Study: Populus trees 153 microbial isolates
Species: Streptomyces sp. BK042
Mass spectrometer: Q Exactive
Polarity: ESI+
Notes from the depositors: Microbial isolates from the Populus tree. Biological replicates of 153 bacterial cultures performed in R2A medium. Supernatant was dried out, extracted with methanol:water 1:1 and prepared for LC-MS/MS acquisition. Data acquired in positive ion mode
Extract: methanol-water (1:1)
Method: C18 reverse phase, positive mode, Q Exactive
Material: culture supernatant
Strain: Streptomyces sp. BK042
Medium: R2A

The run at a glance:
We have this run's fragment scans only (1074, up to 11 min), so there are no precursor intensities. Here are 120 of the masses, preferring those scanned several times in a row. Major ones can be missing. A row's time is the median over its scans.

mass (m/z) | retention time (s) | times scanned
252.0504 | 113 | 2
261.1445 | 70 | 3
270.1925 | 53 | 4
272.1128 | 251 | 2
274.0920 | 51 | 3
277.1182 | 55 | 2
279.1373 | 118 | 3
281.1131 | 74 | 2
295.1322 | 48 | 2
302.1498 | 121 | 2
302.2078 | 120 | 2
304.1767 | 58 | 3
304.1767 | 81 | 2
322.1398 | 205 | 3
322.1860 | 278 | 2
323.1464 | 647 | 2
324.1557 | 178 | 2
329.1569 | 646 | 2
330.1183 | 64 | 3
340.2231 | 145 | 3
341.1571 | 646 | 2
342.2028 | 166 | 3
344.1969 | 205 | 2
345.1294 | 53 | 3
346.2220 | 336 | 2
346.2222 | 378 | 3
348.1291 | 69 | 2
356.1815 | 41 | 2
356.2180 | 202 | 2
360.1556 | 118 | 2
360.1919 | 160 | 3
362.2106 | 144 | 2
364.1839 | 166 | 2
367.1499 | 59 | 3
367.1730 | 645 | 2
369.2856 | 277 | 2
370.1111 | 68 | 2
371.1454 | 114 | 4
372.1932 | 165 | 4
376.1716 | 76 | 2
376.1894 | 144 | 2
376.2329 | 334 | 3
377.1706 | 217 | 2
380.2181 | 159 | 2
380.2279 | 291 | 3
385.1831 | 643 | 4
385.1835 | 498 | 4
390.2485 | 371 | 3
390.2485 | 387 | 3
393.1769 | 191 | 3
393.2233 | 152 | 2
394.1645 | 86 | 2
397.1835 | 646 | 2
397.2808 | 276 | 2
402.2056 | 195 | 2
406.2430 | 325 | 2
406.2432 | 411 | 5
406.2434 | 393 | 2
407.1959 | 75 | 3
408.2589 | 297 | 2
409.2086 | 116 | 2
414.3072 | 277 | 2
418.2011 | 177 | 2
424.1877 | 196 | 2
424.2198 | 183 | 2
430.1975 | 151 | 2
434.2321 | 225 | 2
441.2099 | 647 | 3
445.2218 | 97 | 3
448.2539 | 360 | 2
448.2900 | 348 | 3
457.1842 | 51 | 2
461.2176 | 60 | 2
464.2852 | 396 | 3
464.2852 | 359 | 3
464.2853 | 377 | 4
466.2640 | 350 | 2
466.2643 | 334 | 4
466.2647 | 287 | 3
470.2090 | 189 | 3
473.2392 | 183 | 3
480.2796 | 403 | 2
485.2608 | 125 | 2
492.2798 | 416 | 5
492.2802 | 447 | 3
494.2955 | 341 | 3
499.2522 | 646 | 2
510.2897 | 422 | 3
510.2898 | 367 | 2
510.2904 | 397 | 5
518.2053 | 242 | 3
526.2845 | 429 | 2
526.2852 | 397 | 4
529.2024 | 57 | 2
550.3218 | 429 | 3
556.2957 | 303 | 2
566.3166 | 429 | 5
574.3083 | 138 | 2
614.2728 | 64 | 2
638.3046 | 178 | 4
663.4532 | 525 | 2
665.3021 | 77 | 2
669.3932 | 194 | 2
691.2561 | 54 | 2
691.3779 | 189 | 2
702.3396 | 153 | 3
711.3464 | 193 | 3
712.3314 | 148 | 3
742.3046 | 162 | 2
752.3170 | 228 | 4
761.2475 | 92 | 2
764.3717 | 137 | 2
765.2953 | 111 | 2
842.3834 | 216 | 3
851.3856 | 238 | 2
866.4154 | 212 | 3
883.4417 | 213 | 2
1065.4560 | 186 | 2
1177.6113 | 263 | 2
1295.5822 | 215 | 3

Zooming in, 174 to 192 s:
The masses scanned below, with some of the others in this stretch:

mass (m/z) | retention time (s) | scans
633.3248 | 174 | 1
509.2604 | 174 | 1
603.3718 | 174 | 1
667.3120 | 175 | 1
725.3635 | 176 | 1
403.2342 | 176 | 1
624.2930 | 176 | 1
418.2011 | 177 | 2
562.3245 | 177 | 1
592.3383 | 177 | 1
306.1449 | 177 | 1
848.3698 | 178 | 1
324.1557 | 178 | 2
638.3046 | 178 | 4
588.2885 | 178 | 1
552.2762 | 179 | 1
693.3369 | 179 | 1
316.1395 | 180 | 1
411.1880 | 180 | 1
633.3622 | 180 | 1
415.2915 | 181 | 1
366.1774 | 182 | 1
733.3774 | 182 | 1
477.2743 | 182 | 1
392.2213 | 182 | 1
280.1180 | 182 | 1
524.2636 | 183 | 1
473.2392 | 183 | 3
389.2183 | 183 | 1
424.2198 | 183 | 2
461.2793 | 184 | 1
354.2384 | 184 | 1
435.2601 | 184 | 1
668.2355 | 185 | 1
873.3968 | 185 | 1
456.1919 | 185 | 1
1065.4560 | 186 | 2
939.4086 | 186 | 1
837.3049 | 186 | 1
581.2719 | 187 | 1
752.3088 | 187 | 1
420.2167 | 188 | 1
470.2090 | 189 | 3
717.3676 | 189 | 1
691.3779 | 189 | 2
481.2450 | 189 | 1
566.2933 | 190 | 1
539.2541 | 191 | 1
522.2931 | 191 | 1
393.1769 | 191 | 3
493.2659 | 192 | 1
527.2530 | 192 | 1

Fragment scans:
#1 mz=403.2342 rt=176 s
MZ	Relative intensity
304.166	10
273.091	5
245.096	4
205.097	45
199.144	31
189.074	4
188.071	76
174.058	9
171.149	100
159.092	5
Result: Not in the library, but it fragments like Val-trp (CC(C)C(N)C(=O)NC(Cc1c[nH]c2ccccc12)C(=O)O) offset by +99.0684 = +C5H9NO. So [M+H]+ of C21H30N4O4. The link is tentative.
Peak formulas, by exact mass: 159.092: C10H11N2+; 171.149: C9H19N2O+; 188.071: C11H10NO2+; 205.097: C11H13N2O2+; 304.166: C16H22N3O3+ (C5H9NO lost)

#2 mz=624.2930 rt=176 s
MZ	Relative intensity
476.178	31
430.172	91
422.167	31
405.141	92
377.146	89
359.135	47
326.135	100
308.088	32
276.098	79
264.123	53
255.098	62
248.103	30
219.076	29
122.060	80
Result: By mass alone: 122.060 C7H8NO+.

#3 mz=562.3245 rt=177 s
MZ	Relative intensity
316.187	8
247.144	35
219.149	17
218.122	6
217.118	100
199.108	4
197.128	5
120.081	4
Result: No confident match or formula.

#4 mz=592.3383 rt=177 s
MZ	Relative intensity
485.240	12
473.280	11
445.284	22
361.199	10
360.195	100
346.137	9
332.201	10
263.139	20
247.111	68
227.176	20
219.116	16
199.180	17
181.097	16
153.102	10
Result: By mass alone: 153.102 C8H13N2O+. Formula candidates: C34H46N3O6+ 0.32.

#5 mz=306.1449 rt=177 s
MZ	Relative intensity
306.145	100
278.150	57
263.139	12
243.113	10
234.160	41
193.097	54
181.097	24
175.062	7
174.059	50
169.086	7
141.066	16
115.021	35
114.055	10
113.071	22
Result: Tentative composition C15H20N3O4+.
Peak formulas, by exact mass: 113.071: C5H9N2O+; 114.055: C5H8NO2+; 141.066: C6H9N2O2+; 169.086: C9H13O3+; 181.097: C9H13N2O2+; 193.097: C10H13N2O2+; 234.160: C13H20N3O+ (C2O3 lost); 243.113: C14H15N2O2+ (CH5NO2 lost); 263.139: C14H19N2O3+ (HNCO lost); 278.150: C14H20N3O3+ (CO lost); 306.145: C15H20N3O4+ (precursor)

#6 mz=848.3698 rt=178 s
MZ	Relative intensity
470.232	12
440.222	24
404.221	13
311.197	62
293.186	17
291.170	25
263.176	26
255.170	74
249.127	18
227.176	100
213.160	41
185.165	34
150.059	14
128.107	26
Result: By mass alone: 128.107 C7H14NO+.

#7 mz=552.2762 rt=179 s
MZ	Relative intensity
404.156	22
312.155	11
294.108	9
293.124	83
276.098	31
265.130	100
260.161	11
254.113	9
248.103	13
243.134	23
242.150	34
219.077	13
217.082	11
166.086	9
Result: Unassigned.

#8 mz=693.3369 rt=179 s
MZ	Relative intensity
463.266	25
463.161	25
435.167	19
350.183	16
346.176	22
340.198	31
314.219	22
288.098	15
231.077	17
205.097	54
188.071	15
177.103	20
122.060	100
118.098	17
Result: By mass alone: 122.060 C7H8NO+, 118.098 C4H12N3O+.

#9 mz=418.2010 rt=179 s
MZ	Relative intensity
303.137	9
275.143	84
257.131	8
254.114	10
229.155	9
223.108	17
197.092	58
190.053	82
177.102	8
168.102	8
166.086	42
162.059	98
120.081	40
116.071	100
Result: Ion C18H32N3O6S+, likely [M+H]+ of C18H31N3O6S; structure open.
Peak formulas, by exact mass: 116.071: C5H10NO2+; 120.081: C8H10N+; 162.059: C6H12NO2S+; 166.086: C9H12NO2+; 168.102: C9H14NO2+; 177.102: C10H13N2O+; 190.053: C7H12NO3S+; 197.092: C9H13N2O3+; 223.108: C11H15N2O3+; 229.155: C11H21N2O3+; 254.114: C11H16N3O4+; 257.131: C12H21N2O2S+; 275.143: C12H23N2O3S+; 303.137: C13H23N2O4S+

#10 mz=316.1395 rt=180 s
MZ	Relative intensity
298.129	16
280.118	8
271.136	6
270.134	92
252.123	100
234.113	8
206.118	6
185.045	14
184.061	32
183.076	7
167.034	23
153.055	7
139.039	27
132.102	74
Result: Ion C14H22NO7+, likely [M+H]+ of C14H21NO7; structure open. Class: Carboxylic acids and derivatives.
Peak formulas, by exact mass: 132.102: C6H14NO2+; 139.039: C7H7O3+; 153.055: C8H9O3+; 167.034: C8H7O4+; 184.061: C8H10NO4+; 185.045: C8H9O5+; 206.118: C12H16NO2+; 234.113: C13H16NO3+; 252.123: C13H18NO4+ (CH2O2 + H2O lost); 270.134: C13H20NO5+ (CH2O2 lost); 280.118: C14H18NO5+ (2 H2O lost); 298.129: C14H20NO6+ (H2O lost)

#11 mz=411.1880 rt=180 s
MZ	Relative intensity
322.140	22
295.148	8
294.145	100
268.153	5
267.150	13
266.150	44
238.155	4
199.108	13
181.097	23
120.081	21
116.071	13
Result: Tentative composition C18H27N4O7+.
Peak formulas, by exact mass: 116.071: C5H10NO2+; 120.081: C8H10N+; 181.097: C9H13N2O2+; 199.108: C9H15N2O3+; 238.155: C12H20N3O2+; 266.150: C13H20N3O3+; 267.150: C17H19N2O+; 294.145: C14H20N3O4+; 322.140: C15H20N3O5+ (C3H7NO2 lost)

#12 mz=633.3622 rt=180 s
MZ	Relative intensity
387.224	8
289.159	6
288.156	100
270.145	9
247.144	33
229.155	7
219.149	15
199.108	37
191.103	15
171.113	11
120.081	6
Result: By mass alone: 171.113 C8H15N2O2+, 120.081 C8H10N+.

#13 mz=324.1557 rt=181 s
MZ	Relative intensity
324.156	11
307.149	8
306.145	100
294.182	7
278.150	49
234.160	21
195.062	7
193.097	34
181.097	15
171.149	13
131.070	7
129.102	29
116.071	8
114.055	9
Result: Ion C15H22N3O5+, likely [M+H]+ of C15H21N3O5; structure open.
Peak formulas, by exact mass: 114.055: C5H8NO2+; 116.071: C5H10NO2+; 129.102: C6H13N2O+; 131.070: C6H11O3+; 171.149: C9H19N2O+; 181.097: C9H13N2O2+; 193.097: C10H13N2O2+; 234.160: C13H20N3O+ (C2H2O4 lost); 278.150: C14H20N3O3+ (CH2O2 lost); 306.145: C15H20N3O4+ (H2O lost); 324.156: C15H22N3O5+ (precursor)

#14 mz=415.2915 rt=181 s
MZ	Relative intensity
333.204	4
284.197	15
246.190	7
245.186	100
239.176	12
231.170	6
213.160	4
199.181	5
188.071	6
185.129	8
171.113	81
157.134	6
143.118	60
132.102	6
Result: Ion C20H39N4O5+, likely [M+H]+ of C20H38N4O5; structure open.
Peak formulas, by exact mass: 132.102: C6H14NO2+; 143.118: C7H15N2O+; 157.134: C8H17N2O+; 171.113: C8H15N2O2+; 185.129: C9H17N2O2+; 188.071: C11H10NO2+; 199.181: C11H23N2O+; 213.160: C11H21N2O2+; 231.170: C11H23N2O3+; 239.176: C13H23N2O2+; 245.186: C12H25N2O3+; 284.197: C14H26N3O3+

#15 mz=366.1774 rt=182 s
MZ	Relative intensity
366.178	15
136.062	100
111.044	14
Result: Ion C16H24N5O5+, likely [M+H]+ of C16H23N5O5; structure open.
Peak formulas, by exact mass: 111.044: C6H7O2+; 136.062: C5H6N5+; 366.178: C16H24N5O5+ (precursor)

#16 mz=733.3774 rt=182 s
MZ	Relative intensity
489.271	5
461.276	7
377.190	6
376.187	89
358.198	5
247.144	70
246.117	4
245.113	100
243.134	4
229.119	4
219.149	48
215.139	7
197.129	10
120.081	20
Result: Ion C35H53N6O11+, likely [M+H]+ of C35H52N6O11; structure open. Class: Carboxylic acids and derivatives.
Peak formulas, by exact mass: 120.081: C8H10N+; 197.129: C10H17N2O2+; 215.139: C10H19N2O3+; 219.149: C13H19N2O+; 243.134: C11H19N2O4+; 245.113: C10H17N2O5+; 247.144: C14H19N2O2+; 358.198: C16H28N3O6+; 376.187: C19H26N3O5+

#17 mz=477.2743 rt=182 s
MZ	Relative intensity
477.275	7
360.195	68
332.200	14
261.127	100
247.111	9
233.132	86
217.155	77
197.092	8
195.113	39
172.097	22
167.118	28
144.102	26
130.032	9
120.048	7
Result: Formula candidates: C29H37N2O4+ 0.59; C21H41N4O6S+ 0.40. Top candidate: [M+H]+ of C29H36N2O4. Under C29H37N2O4+: fragment formulas: 360.195 C24H26NO2+, 332.200 C23H26NO+, 261.127 C19H17O+, 247.111 C18H15O+, 233.132 C18H17+, 217.155 C10H21N2O3+, 197.092 C9H13N2O3+, 195.113 C10H15N2O2+, 172.097 C8H14NO3+, 167.118 C9H15N2O+, 144.102 C7H14NO2+.

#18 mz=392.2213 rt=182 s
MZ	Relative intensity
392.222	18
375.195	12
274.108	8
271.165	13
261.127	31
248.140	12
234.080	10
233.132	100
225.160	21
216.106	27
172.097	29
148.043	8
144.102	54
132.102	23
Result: Ion C17H34N3O5S+, likely [M+H]+ of C17H33N3O5S; structure open.
Peak formulas, by exact mass: 132.102: C6H14NO2+; 144.102: C7H14NO2+; 148.043: C5H10NO2S+; 172.097: C8H14NO3+; 216.106: C10H18NO2S+; 225.160: C12H21N2O2+; 233.132: C10H21N2O2S+; 234.080: C9H16NO4S+; 261.127: C11H21N2O3S+; 271.165: C13H23N2O4+; 375.195: C17H31N2O5S+ (NH3 lost); 392.222: C17H34N3O5S+ (precursor)

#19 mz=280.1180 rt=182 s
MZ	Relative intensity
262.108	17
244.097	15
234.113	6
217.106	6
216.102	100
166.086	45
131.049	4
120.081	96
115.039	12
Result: Ion C14H18NO5+, likely [M+H]+ of C14H17NO5; structure open. Class: Carboxylic acids and derivatives.
Possible structures for C14H17NO5 [M+H]+ (probability): 5-[[(1S)-1-carboxy-2-phenylethyl]amino]-5-oxopentanoic acid, O=C(O)CCCC(=O)NC(Cc1ccccc1)C(=O)O (14%); CC(CC(=O)NC(Cc1ccccc1)C(=O)O)C(=O)O (in silico) (4%); CC(CC(=O)O)C(=O)NC(Cc1ccccc1)C(=O)O (in silico) (4%); not listed (78%)
Peak formulas, by exact mass: 115.039: C5H7O3+; 120.081: C8H10N+; 131.049: C9H7O+; 166.086: C9H12NO2+; 216.102: C13H14NO2+ (CH2O2 + H2O lost); 234.113: C13H16NO3+ (CH2O2 lost); 244.097: C14H14NO3+ (2 H2O lost); 262.108: C14H16NO4+ (H2O lost)

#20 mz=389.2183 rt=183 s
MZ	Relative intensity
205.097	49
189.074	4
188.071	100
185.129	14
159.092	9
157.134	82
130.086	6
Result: [M+H]+ of C20H28N4O4; a weak lead is CC(C)CC(NC(=O)C(C)N)C(=O)NC(Cc1c[nH]c2ccccc12)C(=O)O or something close to it. Class: Polypeptides.
Possible structures for C20H28N4O4 [M+H]+ (probability): CC(C)CC(NC(=O)C(C)N)C(=O)NC(Cc1c[nH]c2ccccc12)C(=O)O (31%); CCC(C)C(NC(=O)C(C)N)C(=O)NC(Cc1c[nH]c2ccccc12)C(=O)O (4%); not listed (65%)
Peak formulas, by exact mass: 130.086: C6H12NO2+; 157.134: C8H17N2O+; 159.092: C10H11N2+; 185.129: C9H17N2O2+; 188.071: C11H10NO2+; 205.097: C11H13N2O2+

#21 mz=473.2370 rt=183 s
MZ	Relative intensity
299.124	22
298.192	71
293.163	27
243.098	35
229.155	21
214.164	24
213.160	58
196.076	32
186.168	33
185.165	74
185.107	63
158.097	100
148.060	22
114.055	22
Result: By mass alone: 158.097 C11H12N+, 114.055 C5H8NO2+.

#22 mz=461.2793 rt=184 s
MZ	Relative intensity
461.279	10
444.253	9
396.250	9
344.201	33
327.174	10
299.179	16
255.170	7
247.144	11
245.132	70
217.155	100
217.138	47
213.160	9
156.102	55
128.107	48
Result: Ion C21H41N4O5S+, likely [M+H]+ of C21H40N4O5S; structure open.
Peak formulas, by exact mass: 128.107: C7H14NO+; 156.102: C8H14NO2+; 213.160: C11H21N2O2+; 217.138: C10H21N2OS+; 217.155: C10H21N2O3+; 247.144: C14H19N2O2+; 255.170: C13H23N2O3+; 299.179: C15H27N2O2S+; 327.174: C16H27N2O3S+; 344.201: C16H30N3O3S+; 396.250: C20H34N3O5+; 444.253: C21H38N3O5S+ (NH3 lost); 461.279: C21H41N4O5S+ (precursor)

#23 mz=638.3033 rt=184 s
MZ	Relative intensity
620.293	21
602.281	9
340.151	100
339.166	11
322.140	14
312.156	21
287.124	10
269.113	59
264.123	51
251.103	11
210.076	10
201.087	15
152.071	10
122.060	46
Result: Ion C29H44N5O11+, likely [M+H]+ of C29H43N5O11; structure open. This scan alone may not settle the call.
Peak formulas, by exact mass: 122.060: C7H8NO+; 152.071: C8H10NO2+; 201.087: C8H13N2O4+; 210.076: C10H12NO4+; 251.103: C12H15N2O4+; 264.123: C14H18NO4+; 269.113: C12H17N2O5+; 287.124: C12H19N2O6+; 312.156: C14H22N3O5+; 322.140: C15H20N3O5+; 340.151: C15H22N3O6+; 602.281: C29H40N5O9+ (2 H2O lost); 620.293: C29H42N5O10+ (H2O lost)

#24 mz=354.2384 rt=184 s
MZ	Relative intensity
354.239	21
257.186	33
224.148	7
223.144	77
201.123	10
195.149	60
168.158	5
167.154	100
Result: Ion C18H32N3O4+, likely [M+H]+ of C18H31N3O4; structure open. Class: Carboxylic acids and derivatives.
Peak formulas, by exact mass: 167.154: C10H19N2+; 195.149: C11H19N2O+; 201.123: C9H17N2O3+; 223.144: C12H19N2O2+; 257.186: C13H25N2O3+ (C5H7NO lost); 354.239: C18H32N3O4+ (precursor)

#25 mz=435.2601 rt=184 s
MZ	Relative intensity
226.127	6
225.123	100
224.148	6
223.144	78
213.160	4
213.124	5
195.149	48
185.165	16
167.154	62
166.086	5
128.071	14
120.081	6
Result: Ion C22H35N4O5+, likely [M+H]+ of C22H34N4O5; structure open.
Peak formulas, by exact mass: 120.081: C8H10N+; 128.071: C6H10NO2+; 166.086: C9H12NO2+; 167.154: C10H19N2+; 185.165: C10H21N2O+; 195.149: C11H19N2O+; 213.124: C10H17N2O3+; 213.160: C11H21N2O2+; 223.144: C12H19N2O2+; 225.123: C11H17N2O3+

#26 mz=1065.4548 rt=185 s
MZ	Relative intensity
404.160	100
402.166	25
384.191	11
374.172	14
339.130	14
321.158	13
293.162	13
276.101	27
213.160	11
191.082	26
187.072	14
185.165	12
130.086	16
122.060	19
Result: By mass alone: 130.086 C6H12NO2+, 122.060 C7H8NO+.

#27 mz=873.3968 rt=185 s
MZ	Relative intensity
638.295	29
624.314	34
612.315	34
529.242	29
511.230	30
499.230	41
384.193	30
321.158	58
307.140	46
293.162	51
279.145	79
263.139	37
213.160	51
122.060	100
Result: By mass alone: 122.060 C7H8NO+.

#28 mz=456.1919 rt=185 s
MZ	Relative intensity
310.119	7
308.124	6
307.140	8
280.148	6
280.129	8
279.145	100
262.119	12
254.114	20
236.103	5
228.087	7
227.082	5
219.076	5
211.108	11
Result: Tentative composition C19H30N5O6S+.
Peak formulas, by exact mass: 211.108: C10H15N2O3+; 219.076: C11H11N2O3+; 228.087: C10H14NO5+; 236.103: C11H14N3O3+; 254.114: C11H16N3O4+; 262.119: C13H16N3O3+; 279.145: C13H19N4O3+; 280.129: C13H18N3O4+; 307.140: C14H19N4O4+; 308.124: C14H18N3O5+

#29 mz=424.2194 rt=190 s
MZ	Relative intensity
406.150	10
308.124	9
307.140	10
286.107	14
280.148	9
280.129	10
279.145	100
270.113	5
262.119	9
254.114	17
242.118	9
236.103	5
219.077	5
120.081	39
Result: By mass alone: 120.081 C8H10N+. Commonly read as 120.081 (phenylalanine immonium), though other structures fit.

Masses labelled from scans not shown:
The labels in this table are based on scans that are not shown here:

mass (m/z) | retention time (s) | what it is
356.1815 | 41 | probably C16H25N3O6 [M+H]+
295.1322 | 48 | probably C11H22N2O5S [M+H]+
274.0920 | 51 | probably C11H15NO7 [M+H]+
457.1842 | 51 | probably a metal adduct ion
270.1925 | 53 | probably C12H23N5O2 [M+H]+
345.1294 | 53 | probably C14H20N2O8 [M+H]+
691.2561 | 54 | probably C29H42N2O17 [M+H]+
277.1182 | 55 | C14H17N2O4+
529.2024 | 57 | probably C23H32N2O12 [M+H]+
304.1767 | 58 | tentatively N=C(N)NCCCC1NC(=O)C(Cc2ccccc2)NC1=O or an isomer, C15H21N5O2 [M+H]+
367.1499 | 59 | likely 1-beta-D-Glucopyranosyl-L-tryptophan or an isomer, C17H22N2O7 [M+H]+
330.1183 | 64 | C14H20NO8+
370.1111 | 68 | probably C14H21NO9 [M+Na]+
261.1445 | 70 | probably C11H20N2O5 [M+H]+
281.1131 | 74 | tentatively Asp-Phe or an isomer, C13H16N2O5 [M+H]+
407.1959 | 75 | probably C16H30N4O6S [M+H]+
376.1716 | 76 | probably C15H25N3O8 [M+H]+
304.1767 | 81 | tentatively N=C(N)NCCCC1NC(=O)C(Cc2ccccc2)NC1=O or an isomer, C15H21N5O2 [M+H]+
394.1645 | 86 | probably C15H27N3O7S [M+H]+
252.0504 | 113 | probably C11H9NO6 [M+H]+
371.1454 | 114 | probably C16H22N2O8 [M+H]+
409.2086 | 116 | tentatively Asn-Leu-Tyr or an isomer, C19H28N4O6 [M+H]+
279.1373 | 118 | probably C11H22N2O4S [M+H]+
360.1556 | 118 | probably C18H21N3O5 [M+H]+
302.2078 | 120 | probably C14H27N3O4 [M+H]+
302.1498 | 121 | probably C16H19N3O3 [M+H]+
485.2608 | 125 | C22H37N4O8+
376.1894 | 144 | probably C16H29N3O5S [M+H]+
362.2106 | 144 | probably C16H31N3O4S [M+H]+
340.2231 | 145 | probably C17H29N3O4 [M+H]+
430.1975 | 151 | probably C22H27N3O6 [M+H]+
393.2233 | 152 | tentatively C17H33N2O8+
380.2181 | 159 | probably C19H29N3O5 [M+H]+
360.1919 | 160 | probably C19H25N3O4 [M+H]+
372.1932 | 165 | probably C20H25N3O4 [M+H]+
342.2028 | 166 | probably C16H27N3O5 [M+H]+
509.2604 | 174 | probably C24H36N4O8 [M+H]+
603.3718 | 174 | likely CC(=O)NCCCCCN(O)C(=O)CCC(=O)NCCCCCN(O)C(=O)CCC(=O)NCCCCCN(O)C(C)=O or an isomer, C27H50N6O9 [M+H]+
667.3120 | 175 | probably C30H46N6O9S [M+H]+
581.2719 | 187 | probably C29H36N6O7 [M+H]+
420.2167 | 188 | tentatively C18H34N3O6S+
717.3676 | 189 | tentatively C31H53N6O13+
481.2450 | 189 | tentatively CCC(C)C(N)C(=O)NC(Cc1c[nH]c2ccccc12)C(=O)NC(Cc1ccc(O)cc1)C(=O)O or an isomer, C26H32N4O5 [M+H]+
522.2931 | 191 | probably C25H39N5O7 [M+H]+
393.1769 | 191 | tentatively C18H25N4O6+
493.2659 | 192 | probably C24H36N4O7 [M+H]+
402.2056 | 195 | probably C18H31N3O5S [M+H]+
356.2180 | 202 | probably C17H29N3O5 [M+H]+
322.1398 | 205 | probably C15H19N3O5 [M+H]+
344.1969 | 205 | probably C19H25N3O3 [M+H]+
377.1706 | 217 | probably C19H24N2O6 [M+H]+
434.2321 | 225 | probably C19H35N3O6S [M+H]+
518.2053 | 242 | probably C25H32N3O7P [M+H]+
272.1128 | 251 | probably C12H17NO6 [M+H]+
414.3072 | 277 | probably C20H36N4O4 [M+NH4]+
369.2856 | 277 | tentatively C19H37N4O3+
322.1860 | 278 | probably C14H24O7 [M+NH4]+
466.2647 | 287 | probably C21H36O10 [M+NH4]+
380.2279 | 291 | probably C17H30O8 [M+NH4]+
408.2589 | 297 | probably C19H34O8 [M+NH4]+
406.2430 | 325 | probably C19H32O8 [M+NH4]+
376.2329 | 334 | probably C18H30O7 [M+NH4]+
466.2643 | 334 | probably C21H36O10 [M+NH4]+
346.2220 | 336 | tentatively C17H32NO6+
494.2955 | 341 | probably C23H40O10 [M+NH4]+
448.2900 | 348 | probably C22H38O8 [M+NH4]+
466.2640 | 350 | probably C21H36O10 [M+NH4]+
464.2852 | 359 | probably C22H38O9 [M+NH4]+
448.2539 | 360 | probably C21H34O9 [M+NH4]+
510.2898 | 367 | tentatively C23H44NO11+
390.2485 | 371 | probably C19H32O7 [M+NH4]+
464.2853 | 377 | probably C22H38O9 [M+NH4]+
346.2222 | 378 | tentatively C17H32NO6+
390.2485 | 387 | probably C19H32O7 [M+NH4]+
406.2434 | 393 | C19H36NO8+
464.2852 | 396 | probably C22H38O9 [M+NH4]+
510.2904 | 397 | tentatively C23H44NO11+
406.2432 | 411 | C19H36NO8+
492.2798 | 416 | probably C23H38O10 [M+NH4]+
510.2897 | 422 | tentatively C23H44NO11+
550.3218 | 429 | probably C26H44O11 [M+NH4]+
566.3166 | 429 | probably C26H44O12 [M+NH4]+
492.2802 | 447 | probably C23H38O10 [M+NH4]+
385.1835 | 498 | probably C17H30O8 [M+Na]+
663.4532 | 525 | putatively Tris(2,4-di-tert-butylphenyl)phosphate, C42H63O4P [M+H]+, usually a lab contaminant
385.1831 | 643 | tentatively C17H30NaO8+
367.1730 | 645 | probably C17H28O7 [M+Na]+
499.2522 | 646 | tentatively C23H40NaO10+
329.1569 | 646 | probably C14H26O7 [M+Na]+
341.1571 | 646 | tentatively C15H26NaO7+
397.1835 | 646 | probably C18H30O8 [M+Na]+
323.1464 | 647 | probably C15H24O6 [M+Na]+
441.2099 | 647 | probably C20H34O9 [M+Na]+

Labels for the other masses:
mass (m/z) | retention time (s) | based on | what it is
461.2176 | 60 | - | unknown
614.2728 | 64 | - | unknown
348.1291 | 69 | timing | probably [M+H]+ of the molecule that gives 370.1111 (C14H21NO9)
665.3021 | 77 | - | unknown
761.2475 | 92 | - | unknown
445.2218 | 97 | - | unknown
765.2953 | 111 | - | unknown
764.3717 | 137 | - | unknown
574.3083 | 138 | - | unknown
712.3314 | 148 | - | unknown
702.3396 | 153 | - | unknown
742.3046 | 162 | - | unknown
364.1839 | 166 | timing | probably [M+Na]+ of the molecule that gives 342.2028 (C16H27N3O5)
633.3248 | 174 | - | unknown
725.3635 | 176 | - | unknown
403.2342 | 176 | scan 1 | probably C21H30N4O4 [M+H]+
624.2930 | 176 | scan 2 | unknown
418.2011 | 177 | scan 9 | probably C18H31N3O6S [M+H]+
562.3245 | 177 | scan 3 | unknown
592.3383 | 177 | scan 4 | unknown
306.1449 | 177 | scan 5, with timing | probably [M+H-H2O]+ of the molecule that gives 324.1557 (C15H21N3O5)
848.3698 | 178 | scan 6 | unknown
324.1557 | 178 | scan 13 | probably C15H21N3O5 [M+H]+
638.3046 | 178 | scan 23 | probably C29H43N5O11 [M+H]+
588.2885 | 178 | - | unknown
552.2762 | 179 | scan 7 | unknown
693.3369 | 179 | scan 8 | unknown
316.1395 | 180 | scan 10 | probably C14H21NO7 [M+H]+
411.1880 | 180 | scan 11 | tentatively C18H27N4O7+
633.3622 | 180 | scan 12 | unknown
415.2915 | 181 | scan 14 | probably C20H38N4O5 [M+H]+
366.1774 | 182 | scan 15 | probably C16H23N5O5 [M+H]+
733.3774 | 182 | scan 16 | probably C35H52N6O11 [M+H]+
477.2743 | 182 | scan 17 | unknown
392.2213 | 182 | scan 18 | probably C17H33N3O5S [M+H]+
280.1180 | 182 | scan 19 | probably C14H17NO5 [M+H]+
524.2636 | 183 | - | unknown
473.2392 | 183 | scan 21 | unknown
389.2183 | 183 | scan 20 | tentatively CC(C)CC(NC(=O)C(C)N)C(=O)NC(Cc1c[nH]c2ccccc12)C(=O)O or an isomer, C20H28N4O4 [M+H]+
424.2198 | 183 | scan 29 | unknown
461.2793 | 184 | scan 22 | probably C21H40N4O5S [M+H]+
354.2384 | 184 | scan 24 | probably C18H31N3O4 [M+H]+
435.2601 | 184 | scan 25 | probably C22H34N4O5 [M+H]+
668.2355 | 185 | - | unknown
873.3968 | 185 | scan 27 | unknown
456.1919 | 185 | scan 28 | tentatively C19H30N5O6S+
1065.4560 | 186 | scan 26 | unknown
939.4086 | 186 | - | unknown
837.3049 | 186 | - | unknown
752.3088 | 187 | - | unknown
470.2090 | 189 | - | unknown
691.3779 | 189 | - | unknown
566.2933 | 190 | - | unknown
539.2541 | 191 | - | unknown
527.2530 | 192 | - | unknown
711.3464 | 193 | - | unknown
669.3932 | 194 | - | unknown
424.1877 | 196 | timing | probably [M+Na]+ of the molecule that gives 402.2056 (C18H31N3O5S)
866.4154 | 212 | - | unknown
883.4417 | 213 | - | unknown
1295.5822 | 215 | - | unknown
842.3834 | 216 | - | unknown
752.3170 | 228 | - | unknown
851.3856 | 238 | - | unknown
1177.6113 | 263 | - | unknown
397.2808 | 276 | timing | probably [M+H]+ of the molecule that gives 414.3072 (C20H36N4O4)
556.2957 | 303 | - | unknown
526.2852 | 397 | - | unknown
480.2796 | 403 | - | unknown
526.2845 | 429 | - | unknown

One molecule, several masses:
- At 68 s, 2 masses probably come from one molecule, C14H21NO9: 370.1111 [M+Na]+ and 348.1291 [M+H]+.
- At 166 s, 2 masses probably come from one molecule, C16H27N3O5: 342.2028 [M+H]+ and 364.1839 [M+Na]+.
- At 178 s, 2 masses probably come from one molecule, C15H21N3O5: 324.1557 [M+H]+ and 306.1449 [M+H-H2O]+.
- At 195 s, 2 masses probably come from one molecule, C18H31N3O5S: 402.2056 [M+H]+ and 424.1877 [M+Na]+.
- At 277 s, 2 masses probably come from one molecule, C20H36N4O4: 414.3072 [M+NH4]+ and 397.2808 [M+H]+.